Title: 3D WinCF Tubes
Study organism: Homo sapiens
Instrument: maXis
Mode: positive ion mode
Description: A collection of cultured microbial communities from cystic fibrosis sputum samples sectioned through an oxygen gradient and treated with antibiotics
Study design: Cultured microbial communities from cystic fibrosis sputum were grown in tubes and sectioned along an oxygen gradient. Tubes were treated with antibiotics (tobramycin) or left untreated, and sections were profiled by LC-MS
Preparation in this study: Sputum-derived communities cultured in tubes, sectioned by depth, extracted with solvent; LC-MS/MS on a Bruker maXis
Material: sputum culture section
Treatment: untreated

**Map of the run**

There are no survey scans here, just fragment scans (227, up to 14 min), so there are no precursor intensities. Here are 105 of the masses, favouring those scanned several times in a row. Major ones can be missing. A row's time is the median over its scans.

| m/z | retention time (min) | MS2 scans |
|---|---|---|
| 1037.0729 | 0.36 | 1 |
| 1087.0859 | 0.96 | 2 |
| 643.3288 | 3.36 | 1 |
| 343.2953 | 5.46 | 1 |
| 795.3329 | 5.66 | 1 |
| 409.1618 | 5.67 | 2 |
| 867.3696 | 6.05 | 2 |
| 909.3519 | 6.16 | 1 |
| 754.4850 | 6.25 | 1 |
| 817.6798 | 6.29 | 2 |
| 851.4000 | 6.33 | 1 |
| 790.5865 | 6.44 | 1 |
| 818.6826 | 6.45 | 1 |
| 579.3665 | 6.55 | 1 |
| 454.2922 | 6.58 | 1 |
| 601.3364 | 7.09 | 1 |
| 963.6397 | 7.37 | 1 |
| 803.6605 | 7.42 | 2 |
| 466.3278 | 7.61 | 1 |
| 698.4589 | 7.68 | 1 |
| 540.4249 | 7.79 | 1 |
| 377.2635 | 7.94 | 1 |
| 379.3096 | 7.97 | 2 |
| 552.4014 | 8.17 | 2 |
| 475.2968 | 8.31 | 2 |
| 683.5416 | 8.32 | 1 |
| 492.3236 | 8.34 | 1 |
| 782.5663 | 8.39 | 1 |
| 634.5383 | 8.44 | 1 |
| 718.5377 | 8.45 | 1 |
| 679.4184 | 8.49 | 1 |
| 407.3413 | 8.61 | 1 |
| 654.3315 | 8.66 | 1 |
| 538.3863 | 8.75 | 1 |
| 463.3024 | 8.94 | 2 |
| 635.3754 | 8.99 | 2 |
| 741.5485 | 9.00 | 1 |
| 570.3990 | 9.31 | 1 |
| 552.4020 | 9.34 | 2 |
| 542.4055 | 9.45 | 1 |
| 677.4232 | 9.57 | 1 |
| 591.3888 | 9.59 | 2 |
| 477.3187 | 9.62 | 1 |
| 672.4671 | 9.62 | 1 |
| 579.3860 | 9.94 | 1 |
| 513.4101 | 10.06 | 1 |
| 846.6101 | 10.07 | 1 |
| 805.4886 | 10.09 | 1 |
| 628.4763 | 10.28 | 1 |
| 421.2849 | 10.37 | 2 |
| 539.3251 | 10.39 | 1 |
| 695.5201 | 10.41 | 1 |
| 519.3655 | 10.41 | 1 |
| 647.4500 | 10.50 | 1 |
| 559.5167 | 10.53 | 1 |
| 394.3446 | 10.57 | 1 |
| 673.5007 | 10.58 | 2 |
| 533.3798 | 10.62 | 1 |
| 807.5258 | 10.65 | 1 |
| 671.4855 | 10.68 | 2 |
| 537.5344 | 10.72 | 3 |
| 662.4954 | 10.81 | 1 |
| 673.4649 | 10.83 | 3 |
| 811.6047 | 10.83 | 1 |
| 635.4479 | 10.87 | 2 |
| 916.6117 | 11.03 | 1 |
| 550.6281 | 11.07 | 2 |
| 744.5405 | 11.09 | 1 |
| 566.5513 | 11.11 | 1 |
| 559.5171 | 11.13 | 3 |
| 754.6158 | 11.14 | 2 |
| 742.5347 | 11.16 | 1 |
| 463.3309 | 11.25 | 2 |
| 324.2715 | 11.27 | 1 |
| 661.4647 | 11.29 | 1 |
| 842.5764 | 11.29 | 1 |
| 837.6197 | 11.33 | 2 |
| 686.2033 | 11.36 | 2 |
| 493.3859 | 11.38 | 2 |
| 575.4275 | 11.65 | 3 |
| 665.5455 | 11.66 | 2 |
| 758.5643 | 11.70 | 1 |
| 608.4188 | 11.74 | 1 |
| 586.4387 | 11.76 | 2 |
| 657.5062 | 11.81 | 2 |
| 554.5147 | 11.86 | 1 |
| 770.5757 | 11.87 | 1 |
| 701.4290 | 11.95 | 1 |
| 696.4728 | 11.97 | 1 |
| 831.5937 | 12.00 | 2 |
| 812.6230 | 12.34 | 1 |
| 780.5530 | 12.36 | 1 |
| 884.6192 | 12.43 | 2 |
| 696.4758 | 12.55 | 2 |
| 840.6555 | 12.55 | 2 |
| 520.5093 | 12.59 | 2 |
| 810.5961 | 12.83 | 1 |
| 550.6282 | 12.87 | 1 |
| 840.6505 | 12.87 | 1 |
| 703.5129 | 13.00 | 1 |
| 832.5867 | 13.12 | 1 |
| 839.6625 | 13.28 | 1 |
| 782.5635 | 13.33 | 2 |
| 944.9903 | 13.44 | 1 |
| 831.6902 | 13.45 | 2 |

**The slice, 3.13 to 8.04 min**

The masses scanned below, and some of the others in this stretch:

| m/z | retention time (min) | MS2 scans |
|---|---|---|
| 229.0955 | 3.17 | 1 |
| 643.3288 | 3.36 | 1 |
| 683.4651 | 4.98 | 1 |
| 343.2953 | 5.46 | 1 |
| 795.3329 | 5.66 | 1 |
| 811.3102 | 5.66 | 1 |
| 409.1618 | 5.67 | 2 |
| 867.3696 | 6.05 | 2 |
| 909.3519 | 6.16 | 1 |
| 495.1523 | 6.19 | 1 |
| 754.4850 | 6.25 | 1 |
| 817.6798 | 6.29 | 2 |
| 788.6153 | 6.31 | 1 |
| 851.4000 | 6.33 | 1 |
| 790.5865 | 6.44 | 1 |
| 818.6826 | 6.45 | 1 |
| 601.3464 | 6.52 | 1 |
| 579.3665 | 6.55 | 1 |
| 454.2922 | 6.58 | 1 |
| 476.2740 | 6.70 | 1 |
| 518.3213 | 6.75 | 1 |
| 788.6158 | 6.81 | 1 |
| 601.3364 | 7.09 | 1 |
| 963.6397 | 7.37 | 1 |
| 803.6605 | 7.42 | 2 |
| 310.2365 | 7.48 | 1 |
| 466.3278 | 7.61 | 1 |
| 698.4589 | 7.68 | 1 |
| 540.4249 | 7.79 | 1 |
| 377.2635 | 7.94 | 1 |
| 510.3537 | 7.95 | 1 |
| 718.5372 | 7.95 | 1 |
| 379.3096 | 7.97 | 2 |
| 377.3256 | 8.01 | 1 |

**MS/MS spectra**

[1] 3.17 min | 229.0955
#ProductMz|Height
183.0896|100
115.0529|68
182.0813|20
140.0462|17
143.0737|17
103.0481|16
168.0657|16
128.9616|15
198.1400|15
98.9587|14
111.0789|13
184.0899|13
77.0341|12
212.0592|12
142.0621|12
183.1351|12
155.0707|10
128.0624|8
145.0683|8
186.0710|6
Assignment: Composition C13H13N2O2+; not identified further. This scan alone may not settle the call.
Assigned peaks: 115.0529: C9H7+; 183.0896: C12H11N2+ (loss of CH2O2)

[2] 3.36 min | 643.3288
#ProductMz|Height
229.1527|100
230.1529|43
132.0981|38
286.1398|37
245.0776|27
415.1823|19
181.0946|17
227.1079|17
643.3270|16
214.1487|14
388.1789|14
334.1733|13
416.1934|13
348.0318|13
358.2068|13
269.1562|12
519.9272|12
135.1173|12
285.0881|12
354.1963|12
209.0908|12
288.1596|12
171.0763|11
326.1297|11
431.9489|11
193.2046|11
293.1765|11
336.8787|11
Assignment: Likely formula C28H46N6O11 ([M+H]+, ion C28H47N6O11+). This scan alone may not settle the call.
Assigned peaks: 135.1173: C10H15+; 171.0763: C7H11N2O3+; 209.0908: C10H13N2O3+; 229.1527: C11H21N2O3+; 230.1529: C15H20NO+; 286.1398: C12H20N3O5+; 288.1596: C17H22NO3+; 354.1963: C12H28N5O7+; 415.1823: C17H27N4O8+; 643.3270: C28H47N6O11+ precursor

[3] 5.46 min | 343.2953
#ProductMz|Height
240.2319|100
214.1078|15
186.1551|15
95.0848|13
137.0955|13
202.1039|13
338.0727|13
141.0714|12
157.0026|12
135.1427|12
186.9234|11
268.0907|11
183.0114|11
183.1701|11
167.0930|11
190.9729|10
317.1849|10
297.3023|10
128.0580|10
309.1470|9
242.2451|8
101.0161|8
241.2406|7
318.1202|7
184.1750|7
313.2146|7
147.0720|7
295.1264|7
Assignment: Composition C19H39N2O3+; not identified further. Some main peaks are unassigned, so the spectrum may be mixed.

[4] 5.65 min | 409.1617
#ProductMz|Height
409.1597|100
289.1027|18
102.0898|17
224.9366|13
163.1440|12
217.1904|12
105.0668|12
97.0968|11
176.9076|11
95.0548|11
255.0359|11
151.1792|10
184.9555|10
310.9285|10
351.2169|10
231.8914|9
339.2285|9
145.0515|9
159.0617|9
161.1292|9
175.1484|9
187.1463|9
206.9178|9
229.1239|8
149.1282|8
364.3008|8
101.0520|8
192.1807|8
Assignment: Best ion formula, uncertain: C22H26NaO6+.

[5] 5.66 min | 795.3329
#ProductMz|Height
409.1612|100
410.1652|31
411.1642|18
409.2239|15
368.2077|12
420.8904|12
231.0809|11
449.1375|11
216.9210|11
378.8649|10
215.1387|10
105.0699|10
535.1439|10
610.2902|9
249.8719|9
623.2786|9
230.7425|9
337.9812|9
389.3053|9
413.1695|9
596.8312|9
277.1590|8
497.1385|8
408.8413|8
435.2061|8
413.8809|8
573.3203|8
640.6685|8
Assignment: Best ion formula, uncertain: C44H52NaO12+. This ion alone may not settle the call.
Assigned peaks: 105.0699: C8H9+; 215.1387: C13H20NaO+; 231.0809: C17H11O+; 277.1590: C20H21O+; 389.3053: C25H41O3+; 409.2239: C22H33O7+; 413.1695: C25H26NaO4+

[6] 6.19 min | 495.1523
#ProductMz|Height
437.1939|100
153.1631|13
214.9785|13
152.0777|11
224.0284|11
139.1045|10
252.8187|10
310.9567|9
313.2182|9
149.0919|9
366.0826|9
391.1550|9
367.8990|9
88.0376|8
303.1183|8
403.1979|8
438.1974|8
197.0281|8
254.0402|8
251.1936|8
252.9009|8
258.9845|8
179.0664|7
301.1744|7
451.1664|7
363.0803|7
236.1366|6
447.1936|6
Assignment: Fragments with one fitting formula: 153.1631 C11H21+, 88.0376 C3H6NO2+.

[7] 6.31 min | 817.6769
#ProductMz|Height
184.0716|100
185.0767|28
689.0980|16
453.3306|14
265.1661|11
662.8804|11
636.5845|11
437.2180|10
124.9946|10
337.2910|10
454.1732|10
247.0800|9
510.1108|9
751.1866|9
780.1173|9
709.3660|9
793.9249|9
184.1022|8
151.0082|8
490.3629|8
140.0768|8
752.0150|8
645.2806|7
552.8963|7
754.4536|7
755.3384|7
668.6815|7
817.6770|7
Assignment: A weak lead: PC O-38:2, C46H90NO7P, [M+NH4]+.
Assigned peaks: 265.1661: C11H26N2O3P+; 453.3306: C23H50O6P+; 490.3629: C26H53NO5P+; 817.6770: C46H94N2O7P+ precursor

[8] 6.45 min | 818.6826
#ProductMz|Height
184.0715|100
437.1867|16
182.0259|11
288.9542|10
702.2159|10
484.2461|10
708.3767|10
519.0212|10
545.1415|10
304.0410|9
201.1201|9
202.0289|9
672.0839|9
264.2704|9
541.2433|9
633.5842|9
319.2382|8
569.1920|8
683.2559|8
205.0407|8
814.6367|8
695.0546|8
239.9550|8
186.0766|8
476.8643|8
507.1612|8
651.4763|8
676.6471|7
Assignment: A weak lead: PC O-38:2, C46H90NO7P, [M+NH4]+. What was isolated is the M+1 isotope of that ion.

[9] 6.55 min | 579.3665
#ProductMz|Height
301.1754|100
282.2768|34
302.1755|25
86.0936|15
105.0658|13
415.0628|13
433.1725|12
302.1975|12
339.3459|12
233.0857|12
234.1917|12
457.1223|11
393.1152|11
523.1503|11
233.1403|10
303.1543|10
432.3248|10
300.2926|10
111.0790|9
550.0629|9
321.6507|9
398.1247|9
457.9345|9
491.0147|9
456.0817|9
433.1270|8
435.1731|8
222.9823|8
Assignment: Composition C34H52NaO6+; not identified further. This scan alone may not settle the call.

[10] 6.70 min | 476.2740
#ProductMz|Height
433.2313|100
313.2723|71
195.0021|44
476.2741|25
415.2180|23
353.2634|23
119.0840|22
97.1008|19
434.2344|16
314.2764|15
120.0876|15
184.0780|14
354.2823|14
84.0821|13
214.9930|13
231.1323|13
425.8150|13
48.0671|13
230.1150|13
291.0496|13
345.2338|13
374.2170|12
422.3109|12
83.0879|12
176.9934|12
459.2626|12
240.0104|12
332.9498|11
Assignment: Likely the lipid LPE 16:0 (C21H44NO7P, [M+Na]+).

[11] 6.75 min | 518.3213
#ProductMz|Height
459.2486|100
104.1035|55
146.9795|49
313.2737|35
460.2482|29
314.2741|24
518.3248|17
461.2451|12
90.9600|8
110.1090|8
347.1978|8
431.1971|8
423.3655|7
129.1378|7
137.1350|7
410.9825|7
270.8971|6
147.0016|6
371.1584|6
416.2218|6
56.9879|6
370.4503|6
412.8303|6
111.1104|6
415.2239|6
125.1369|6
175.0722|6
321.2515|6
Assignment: Likely the lipid LPC 16:0 (C24H50NO7P, [M+Na]+). This scan alone may not settle the call.
Assigned peaks: 313.2737: C19H37O3+; 347.1978: C17H32O5P+; 459.2486: C21H41NaO7P+ (loss of C3H9N); 518.3248: C24H50NNaO7P+ precursor

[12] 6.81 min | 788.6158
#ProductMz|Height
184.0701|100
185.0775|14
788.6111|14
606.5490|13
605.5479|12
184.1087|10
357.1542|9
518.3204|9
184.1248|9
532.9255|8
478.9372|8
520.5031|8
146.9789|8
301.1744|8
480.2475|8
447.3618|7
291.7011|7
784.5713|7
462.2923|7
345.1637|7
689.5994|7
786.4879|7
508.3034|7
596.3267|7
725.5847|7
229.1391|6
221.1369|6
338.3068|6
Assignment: Best ion formula, uncertain: C44H87NO8P+.

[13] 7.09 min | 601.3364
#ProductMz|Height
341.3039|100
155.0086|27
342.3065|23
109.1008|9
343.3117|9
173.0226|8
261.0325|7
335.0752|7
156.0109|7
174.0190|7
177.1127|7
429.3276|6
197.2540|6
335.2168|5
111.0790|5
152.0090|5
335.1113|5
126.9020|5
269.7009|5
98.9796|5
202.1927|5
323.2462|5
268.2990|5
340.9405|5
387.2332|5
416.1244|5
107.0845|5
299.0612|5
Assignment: Likely the lipid LPI 18:0 (C27H53O12P, [M+H]+).
Assigned peaks: 107.0845: C8H11+; 109.1008: C8H13+; 111.0790: C7H11O+; 155.0086: C3H8O5P+; 177.1127: C8H17O4+; 335.0752: C9H20O11P+; 335.1113: C10H24O10P+; 341.3039: C21H41O3+; 387.2332: C20H35O7+

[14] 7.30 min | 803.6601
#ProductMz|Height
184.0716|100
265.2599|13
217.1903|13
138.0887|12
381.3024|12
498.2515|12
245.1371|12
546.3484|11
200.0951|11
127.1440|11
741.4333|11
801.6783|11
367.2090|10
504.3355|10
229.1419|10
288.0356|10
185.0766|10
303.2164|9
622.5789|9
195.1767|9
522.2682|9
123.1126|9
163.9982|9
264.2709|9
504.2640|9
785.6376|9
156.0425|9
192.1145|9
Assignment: Best ion formula, uncertain: C45H92N2O7P+.
Assigned peaks: 217.1903: C11H25N2O2+; 229.1419: C12H21O4+

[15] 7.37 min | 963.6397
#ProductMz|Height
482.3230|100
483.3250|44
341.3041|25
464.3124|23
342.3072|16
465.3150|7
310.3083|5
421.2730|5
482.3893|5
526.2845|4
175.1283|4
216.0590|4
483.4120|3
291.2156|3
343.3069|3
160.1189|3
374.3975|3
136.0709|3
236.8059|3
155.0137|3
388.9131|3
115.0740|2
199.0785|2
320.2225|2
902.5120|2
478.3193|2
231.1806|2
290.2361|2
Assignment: Best ion formula, uncertain: C46H97N2O14P2+.
Assigned peaks: 310.3083: C20H40NO+

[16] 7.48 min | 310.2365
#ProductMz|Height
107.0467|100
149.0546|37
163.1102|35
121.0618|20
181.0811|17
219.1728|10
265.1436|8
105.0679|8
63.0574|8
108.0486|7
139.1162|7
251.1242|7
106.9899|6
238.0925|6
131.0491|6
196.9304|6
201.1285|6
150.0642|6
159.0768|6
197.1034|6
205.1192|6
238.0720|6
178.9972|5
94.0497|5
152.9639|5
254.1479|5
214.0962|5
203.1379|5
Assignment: Best ion formula, uncertain: C18H32NO3+. Some main peaks are unassigned, so the spectrum may be mixed.

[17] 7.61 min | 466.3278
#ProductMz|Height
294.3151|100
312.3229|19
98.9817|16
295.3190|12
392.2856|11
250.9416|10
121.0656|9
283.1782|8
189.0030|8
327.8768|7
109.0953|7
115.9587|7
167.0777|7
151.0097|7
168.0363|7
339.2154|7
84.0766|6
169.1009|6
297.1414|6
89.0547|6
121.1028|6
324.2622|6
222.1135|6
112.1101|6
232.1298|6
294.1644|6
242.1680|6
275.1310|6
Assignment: A weak lead: LPE O-18:1, C23H48NO6P, [M+H]+.
Assigned peaks: 121.0656: C8H9O+; 169.1009: C13H13+; 222.1135: C12H16NO3+; 294.3151: C20H40N+; 312.3229: C20H42NO+; 324.2622: C16H39NO3P+

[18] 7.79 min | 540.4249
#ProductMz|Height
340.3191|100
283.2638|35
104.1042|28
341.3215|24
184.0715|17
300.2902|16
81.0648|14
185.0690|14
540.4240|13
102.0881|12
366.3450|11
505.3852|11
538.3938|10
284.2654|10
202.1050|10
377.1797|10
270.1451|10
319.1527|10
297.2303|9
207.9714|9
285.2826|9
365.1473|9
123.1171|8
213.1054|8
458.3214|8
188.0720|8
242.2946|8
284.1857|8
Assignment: Best ion formula, uncertain: C31H58NO6+.
Assigned peaks: 123.1171: C9H15+; 202.1050: C9H16NO4+; 283.2638: C18H35O2+; 284.1857: C15H26NO4+; 300.2902: C18H38NO2+; 340.3191: C21H42NO2+; 505.3852: C31H53O5+ (loss of H2O + NH3); 540.4240: C31H58NO6+ precursor

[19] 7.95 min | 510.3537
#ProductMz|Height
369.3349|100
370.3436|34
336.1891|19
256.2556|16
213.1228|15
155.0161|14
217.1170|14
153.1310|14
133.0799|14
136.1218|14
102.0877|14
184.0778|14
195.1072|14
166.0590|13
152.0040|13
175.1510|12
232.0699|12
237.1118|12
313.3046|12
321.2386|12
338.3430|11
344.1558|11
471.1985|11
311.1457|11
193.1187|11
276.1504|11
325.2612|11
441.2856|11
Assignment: Best ion formula, uncertain: C25H53NO7P+. This scan alone may not settle the call.

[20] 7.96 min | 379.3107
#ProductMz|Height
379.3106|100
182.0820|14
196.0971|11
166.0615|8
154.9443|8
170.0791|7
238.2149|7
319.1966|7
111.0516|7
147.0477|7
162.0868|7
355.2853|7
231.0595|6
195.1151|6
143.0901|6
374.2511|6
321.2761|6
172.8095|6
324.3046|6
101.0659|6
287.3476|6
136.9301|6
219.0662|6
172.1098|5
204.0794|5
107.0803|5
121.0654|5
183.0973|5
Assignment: Best ion formula, uncertain: C24H40N2Na+. This scan alone may not settle the call.

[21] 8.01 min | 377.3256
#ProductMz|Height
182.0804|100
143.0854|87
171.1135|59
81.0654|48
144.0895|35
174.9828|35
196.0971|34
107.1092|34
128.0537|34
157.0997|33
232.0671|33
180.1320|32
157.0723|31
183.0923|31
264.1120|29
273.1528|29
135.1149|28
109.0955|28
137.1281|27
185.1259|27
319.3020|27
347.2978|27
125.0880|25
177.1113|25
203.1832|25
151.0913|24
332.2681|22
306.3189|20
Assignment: Losses from the precursor: C2H7N to 332.2681. Fragments with one fitting formula: 143.0854 C11H11+.

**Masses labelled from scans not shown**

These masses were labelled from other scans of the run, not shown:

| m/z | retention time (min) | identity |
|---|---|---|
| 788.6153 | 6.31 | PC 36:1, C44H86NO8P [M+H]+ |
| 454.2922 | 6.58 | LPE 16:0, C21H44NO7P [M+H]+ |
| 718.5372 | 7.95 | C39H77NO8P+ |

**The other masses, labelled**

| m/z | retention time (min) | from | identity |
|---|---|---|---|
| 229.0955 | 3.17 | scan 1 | probably C13H13N2O2+ |
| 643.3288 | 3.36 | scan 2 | probably C28H46N6O11 [M+H]+ |
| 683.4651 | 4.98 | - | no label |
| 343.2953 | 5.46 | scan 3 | probably C19H39N2O3+ (the spectrum may be mixed) |
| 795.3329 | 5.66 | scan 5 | tentatively C44H52NaO12+ |
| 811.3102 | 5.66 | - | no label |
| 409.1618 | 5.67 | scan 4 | tentatively C22H26NaO6+ |
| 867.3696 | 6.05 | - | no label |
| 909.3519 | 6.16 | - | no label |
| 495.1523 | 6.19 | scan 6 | no label |
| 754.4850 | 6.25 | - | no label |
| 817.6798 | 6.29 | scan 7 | tentatively PC O-38:2, C46H90NO7P [M+NH4]+ |
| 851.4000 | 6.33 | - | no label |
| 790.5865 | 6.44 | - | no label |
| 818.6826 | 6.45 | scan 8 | perhaps an isotope peak of C46H94N2O7P+ |
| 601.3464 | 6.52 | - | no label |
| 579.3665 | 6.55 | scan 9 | probably C34H52NaO6+ |
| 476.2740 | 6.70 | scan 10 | likely LPE 16:0, C21H44NO7P [M+Na]+ |
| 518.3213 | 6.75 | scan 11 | likely LPC 16:0, C24H50NO7P [M+Na]+ |
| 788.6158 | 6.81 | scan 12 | tentatively C44H87NO8P+ |
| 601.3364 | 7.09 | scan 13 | likely LPI 18:0, C27H53O12P [M+H]+ |
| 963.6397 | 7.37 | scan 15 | tentatively C46H97N2O14P2+ |
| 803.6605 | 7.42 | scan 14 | tentatively C45H92N2O7P+ |
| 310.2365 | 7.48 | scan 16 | tentatively C18H32NO3+ (the spectrum may be mixed) |
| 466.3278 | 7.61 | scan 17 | tentatively LPE O-18:1, C23H48NO6P [M+H]+ |
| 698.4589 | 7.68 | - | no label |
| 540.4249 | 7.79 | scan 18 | tentatively C31H58NO6+ |
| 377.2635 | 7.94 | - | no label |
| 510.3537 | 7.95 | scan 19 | tentatively C25H53NO7P+ |
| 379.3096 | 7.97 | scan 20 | tentatively C24H40N2Na+ |
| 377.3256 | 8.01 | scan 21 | no label |